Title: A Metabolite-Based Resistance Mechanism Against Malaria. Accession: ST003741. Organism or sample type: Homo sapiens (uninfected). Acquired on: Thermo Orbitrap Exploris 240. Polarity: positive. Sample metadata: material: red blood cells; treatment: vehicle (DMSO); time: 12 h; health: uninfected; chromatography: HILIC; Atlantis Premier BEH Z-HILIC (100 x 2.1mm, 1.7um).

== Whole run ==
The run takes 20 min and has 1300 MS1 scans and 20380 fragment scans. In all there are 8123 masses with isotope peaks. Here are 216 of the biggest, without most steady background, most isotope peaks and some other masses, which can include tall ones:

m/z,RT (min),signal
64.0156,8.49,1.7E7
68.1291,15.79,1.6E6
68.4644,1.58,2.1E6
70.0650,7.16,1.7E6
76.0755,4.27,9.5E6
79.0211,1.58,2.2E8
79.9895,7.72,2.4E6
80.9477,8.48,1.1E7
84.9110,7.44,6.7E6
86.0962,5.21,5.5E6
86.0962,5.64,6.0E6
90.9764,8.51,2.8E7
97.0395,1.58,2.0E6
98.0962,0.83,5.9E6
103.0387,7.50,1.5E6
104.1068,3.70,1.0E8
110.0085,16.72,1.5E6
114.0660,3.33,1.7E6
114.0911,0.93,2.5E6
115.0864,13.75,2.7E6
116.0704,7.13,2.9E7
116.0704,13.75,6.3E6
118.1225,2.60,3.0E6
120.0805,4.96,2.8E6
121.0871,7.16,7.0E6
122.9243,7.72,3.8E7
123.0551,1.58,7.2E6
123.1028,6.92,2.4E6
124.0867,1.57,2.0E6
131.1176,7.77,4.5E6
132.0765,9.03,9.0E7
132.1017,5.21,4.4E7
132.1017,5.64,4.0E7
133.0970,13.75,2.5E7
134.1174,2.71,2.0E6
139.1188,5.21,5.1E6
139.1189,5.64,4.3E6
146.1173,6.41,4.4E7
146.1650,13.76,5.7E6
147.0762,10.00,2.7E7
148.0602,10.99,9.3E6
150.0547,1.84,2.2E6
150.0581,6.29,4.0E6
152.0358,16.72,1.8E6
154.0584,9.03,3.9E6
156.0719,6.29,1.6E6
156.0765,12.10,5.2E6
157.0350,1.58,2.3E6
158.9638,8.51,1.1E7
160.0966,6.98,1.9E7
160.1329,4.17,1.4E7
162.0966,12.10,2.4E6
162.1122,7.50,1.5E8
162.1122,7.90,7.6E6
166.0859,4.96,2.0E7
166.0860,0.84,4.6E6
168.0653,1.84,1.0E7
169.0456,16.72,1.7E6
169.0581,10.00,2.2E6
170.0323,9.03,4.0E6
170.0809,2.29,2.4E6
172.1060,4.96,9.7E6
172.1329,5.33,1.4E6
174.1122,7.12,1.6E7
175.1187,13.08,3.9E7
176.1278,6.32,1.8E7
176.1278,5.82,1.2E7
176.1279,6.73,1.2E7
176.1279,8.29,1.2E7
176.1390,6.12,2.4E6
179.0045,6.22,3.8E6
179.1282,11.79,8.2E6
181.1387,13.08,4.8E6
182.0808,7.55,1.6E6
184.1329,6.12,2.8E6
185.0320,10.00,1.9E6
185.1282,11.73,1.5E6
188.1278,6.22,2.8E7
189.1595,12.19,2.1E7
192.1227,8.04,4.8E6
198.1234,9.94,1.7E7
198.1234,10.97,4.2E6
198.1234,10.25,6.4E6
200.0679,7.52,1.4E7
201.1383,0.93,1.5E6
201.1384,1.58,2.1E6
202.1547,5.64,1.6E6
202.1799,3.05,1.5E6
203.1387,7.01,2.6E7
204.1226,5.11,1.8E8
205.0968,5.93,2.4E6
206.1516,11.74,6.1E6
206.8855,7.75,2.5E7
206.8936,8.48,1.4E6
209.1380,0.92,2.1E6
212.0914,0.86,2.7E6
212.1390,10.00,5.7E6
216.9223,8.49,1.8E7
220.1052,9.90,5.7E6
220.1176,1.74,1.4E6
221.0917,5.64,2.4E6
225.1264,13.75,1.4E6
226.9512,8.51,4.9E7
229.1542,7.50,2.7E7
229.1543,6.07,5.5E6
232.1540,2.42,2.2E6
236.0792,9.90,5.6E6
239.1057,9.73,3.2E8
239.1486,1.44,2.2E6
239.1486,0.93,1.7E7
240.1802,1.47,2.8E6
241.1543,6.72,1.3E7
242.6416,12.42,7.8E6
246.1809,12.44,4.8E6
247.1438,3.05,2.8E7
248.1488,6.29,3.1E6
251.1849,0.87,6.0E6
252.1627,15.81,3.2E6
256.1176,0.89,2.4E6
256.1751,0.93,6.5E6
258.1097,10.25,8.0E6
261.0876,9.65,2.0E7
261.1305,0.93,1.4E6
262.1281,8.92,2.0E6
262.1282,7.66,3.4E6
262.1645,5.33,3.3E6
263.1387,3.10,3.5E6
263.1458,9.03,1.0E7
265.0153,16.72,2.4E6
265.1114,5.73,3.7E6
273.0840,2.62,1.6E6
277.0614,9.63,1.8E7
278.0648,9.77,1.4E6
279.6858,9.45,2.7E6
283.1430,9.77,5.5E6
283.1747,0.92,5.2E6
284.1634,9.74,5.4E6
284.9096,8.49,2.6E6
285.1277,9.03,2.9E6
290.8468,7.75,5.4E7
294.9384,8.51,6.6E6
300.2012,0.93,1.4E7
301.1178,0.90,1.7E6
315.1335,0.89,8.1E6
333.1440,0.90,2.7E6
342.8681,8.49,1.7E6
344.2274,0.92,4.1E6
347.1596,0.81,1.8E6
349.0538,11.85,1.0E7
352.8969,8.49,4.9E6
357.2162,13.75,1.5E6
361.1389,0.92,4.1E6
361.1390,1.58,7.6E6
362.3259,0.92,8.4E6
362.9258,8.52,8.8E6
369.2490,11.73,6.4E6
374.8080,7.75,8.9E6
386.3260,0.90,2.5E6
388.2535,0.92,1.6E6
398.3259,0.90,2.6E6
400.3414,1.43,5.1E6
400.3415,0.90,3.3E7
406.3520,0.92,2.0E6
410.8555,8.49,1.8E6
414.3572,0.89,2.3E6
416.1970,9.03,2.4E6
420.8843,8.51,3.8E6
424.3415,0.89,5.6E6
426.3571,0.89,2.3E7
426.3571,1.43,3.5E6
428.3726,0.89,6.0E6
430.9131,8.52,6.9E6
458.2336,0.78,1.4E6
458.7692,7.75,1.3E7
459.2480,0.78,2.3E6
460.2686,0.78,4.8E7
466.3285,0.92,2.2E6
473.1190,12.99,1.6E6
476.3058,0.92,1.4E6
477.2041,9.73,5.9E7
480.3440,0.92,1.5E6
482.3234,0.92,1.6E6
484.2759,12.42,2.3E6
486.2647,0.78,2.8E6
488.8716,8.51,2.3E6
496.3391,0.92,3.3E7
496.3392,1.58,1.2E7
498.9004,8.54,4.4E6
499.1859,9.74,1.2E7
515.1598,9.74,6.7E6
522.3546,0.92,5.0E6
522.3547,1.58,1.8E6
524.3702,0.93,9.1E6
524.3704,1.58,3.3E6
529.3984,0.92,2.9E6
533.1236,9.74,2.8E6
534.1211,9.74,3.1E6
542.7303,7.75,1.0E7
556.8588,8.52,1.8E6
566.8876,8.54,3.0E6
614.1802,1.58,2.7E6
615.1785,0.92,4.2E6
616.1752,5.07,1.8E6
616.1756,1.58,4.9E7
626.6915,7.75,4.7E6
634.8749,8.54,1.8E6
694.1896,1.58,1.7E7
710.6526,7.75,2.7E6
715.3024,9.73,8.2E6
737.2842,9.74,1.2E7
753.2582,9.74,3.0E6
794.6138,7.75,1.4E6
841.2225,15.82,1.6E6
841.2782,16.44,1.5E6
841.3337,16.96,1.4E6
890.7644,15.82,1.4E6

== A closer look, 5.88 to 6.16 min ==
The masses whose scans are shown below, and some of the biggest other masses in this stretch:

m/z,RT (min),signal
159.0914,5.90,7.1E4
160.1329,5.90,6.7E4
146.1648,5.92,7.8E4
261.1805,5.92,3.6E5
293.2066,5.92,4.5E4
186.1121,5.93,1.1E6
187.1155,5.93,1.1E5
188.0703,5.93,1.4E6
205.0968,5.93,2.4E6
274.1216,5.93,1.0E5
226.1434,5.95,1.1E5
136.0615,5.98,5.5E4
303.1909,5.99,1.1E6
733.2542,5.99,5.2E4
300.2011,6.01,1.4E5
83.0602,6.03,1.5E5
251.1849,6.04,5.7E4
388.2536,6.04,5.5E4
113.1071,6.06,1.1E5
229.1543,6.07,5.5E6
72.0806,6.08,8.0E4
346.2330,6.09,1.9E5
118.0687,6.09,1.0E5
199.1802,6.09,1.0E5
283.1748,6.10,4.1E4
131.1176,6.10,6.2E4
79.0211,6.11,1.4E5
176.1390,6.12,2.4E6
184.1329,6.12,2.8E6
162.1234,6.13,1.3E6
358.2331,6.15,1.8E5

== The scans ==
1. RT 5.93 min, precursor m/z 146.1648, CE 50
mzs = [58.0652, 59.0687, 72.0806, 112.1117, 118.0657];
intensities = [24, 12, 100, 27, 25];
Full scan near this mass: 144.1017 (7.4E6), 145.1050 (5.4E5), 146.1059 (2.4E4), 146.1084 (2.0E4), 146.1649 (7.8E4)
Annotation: Ion C7H20N3+, likely [M+H]+ of C7H19N3; structure open.
Peak assignments:
- 58.0652: C3H8N+
- 72.0806: C4H10N+

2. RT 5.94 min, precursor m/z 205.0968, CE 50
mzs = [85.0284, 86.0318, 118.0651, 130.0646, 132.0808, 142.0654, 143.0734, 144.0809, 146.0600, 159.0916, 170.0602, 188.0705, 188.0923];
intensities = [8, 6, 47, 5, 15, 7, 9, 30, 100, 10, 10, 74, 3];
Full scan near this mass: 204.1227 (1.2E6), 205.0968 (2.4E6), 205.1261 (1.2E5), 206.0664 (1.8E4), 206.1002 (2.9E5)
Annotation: [M+H]+, C11H12N2O2, NC(Cc1c[nH]c2ccccc12)C(=O)O, Tryptophan [level 2].
Peak assignments:
- 118.0651: C8H8N+ from *c1c[nH]c2ccccc12
- 130.0646: C9H8N+ indolylmethyl (quinolinium)
- 132.0808: C9H10N+ from *Cc1c[nH]c2ccccc12
- 142.0654: C10H8N+
- 144.0809: C10H10N+
- 146.0600: C9H8NO+
- 159.0916: C10H11N2+ tryptophan immonium
- 170.0602: C11H8NO+
- 188.0705: C11H10NO2+

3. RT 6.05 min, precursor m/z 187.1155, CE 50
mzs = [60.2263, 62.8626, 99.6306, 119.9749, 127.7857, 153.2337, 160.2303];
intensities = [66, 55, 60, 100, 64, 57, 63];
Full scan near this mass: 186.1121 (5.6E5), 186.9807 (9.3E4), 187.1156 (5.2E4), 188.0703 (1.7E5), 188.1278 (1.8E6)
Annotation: Best ion formula, uncertain: C9H16NO3+. The selected precursor is its M+1 isotope peak. The spectrum may be mixed.

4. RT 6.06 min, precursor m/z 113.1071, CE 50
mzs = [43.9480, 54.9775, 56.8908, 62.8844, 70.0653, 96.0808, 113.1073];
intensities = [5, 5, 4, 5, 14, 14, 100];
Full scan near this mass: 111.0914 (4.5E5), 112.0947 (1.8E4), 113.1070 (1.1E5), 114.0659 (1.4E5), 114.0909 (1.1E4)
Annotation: Ion C6H13N2+, likely [M+H]+ of C6H12N2; structure open.
Peak assignments:
- 70.0653: C4H8N+
- 96.0808: C6H10N+
- 113.1073: C6H13N2+ precursor

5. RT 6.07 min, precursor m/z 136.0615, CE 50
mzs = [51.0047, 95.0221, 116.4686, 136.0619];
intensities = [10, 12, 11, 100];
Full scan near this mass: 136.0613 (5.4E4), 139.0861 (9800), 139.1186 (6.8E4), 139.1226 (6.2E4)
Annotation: The ion is C5H6N5+. This scan alone may not settle the call.

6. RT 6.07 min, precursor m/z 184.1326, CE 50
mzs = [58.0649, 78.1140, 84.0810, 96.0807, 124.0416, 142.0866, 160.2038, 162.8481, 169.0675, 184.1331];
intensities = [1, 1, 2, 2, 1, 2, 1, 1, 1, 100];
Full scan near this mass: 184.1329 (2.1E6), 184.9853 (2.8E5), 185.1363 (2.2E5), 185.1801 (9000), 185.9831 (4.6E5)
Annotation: The ion is C10H18NO2+.
Peak assignments:
- 58.0649: C3H8N+
- 84.0810: C5H10N+
- 96.0807: C6H10N+
- 142.0866: C7H12NO2+
- 184.1331: C10H18NO2+ precursor

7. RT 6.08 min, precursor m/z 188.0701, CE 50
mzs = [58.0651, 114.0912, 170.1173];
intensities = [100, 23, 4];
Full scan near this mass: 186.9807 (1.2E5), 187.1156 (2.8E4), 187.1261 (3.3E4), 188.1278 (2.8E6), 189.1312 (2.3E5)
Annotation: Elutes with scan 2, and together they fit one molecule, C11H12N2O2, as [M+H]+ there and [M+H-NH3]+ here. That would make the ion C11H10NO2+.

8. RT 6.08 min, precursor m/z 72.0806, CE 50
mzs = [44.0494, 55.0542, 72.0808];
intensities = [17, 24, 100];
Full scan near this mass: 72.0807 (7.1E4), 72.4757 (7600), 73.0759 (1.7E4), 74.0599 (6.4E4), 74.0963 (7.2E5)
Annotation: Ion C4H10N+, likely [M+H]+ of C4H9N; structure open.
Candidates for C4H9N [M+H]+, with the chance of each:
- Pyrrolidine, C1CCNC1: 34%
- butan-1-imine, CCCC=N: 3%
- none of these: 63%
Peak assignments:
- 44.0494: C2H6N+
- 55.0542: C4H7+
- 72.0808: C4H10N+ precursor

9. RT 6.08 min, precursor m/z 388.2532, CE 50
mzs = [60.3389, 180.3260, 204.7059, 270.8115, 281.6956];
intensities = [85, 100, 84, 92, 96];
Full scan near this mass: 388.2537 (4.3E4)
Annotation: Best ion formula, uncertain: C16H38NO9+. This scan alone may not settle the call. Much of the strong signal is not assigned to this ion.

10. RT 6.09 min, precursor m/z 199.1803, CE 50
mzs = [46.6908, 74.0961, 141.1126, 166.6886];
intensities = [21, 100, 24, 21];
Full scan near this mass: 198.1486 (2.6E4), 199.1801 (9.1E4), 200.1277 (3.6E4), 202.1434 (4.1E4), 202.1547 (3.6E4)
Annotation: Ion C11H23N2O+, likely [M+H]+ of C11H22N2O; structure open. This scan alone may not settle the call.
Candidates for C11H22N2O [M+H]+, with the chance of each:
- 3-cyclohexyl-1,1-diethylurea, CCN(CC)C(=O)NC1CCCCC1: 36%
- none of these: 64%
Peak assignments:
- 74.0961: C4H12N+

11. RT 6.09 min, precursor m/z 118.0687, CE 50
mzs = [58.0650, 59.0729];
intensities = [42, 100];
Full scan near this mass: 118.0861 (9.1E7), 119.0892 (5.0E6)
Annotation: Best ion formula, uncertain: C5H12NS+. The spectrum may be mixed.
Peak assignments:
- 58.0650: C3H8N+

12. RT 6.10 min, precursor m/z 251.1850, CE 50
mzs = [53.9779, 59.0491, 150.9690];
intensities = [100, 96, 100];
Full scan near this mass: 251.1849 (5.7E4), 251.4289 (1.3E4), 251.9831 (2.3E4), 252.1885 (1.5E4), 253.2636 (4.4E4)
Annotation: Best ion formula, uncertain: C12H27O5+. This scan alone may not settle the call. Much of the strong signal is not assigned to this ion.

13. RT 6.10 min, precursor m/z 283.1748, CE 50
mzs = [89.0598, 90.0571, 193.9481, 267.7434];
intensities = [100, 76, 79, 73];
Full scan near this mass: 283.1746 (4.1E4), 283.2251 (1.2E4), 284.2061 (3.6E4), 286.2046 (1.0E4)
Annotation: Tentatively Hexaethylene glycol, OCCOCCOCCOCCOCCOCCO or a related isomer (C12H26O7, [M+H]+). Much of the strong signal is not assigned to this ion.

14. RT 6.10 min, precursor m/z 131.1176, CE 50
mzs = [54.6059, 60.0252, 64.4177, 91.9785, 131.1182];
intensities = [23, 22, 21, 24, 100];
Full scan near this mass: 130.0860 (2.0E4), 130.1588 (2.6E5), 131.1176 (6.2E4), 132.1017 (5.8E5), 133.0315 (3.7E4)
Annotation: The ion is C6H15N2O+. This scan alone may not settle the call.

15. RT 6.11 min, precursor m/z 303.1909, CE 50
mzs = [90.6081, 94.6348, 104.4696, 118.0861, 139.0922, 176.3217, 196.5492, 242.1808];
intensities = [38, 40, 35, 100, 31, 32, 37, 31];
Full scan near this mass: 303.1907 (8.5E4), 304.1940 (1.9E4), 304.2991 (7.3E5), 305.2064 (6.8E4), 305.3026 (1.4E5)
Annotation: The ion is C14H27N2O5+. This scan alone may not settle the call. Much of the strong signal is not assigned to this ion.

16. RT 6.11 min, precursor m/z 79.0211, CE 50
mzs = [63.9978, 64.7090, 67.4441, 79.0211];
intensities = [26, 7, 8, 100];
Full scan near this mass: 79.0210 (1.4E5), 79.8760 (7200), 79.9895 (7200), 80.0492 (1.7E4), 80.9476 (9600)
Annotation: Tentatively Dimethyl sulfoxide, C[S+](C)[O-] (C2H6OS, [M+H]+). This scan alone may not settle the call.
Candidates for C2H6OS [M+H]+, with the chance of each:
- Dimethyl sulfoxide, C[S+](C)[O-]: 63%
- 2-Mercaptoethanol, OCCS: 16%
- none of these: 21%

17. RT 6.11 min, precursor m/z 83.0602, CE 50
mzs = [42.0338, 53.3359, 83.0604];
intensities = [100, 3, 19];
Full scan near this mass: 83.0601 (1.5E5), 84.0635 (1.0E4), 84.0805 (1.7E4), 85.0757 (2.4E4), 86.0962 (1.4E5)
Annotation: The ion is C4H7N2+. This scan alone may not settle the call.
Peak assignments:
- 42.0338: C2H4N+
- 83.0604: C4H7N2+ precursor

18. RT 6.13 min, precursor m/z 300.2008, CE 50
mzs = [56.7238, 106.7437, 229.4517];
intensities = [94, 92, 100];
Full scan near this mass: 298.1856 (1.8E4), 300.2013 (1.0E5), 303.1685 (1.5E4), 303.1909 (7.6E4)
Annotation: Best ion formula, uncertain: C12H30NO7+. This scan alone may not settle the call. Much of the strong signal is not assigned to this ion.

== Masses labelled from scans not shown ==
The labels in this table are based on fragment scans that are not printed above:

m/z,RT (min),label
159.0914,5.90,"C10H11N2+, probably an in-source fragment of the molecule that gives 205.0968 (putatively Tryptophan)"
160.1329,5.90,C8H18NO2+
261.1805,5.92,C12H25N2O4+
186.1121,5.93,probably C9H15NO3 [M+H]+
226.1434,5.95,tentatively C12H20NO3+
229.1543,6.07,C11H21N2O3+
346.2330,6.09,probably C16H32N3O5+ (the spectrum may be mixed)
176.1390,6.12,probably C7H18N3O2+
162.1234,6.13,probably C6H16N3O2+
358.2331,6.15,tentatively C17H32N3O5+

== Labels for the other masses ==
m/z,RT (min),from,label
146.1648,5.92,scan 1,probably C7H19N3 [M+H]+
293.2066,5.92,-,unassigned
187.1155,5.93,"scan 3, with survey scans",probably an isotope peak of 186.1121
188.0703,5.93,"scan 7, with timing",probably [M+H-NH3]+ of the molecule that gives 205.0968 (putatively Tryptophan)
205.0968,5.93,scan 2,"putatively Tryptophan, C11H12N2O2 [M+H]+"
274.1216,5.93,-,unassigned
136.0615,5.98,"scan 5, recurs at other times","probably C5H6N5+ (perhaps background, or a peak's tail)"
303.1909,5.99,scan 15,probably C14H27N2O5+ (the spectrum may be mixed)
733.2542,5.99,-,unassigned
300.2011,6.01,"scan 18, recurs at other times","tentatively C12H30NO7+ (the spectrum may be mixed) (perhaps background, or a peak's tail)"
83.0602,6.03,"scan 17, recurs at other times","probably C4H7N2+ (perhaps background, or a peak's tail)"
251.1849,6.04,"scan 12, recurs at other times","tentatively C12H27O5+ (the spectrum may be mixed) (perhaps background, or a peak's tail)"
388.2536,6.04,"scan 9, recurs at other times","tentatively C16H38NO9+ (the spectrum may be mixed) (perhaps background, or a peak's tail)"
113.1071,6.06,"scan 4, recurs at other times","probably C6H12N2 [M+H]+ (perhaps background, or a peak's tail)"
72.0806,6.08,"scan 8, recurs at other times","probably C4H9N [M+H]+ (perhaps background, or a peak's tail)"
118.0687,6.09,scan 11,tentatively C5H12NS+ (the spectrum may be mixed)
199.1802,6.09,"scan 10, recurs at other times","probably C11H22N2O [M+H]+ (perhaps background, or a peak's tail)"
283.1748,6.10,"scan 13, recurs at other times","tentatively Hexaethylene glycol or an isomer, C12H26O7 [M+H]+ (the spectrum may be mixed), usually a lab contaminant (perhaps background, or a peak's tail)"
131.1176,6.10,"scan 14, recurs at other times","probably C6H15N2O+ (perhaps background, or a peak's tail)"
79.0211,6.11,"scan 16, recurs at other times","tentatively Dimethyl sulfoxide, C2H6OS [M+H]+, usually a lab contaminant (perhaps background, or a peak's tail)"
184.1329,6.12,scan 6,C10H18NO2+

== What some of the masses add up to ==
- At 5.93 min, 3 masses probably come from one molecule, putatively Tryptophan (C11H12N2O2): 205.0968 [M+H]+, 188.0703 [M+H-NH3]+ and 159.0914 fragment.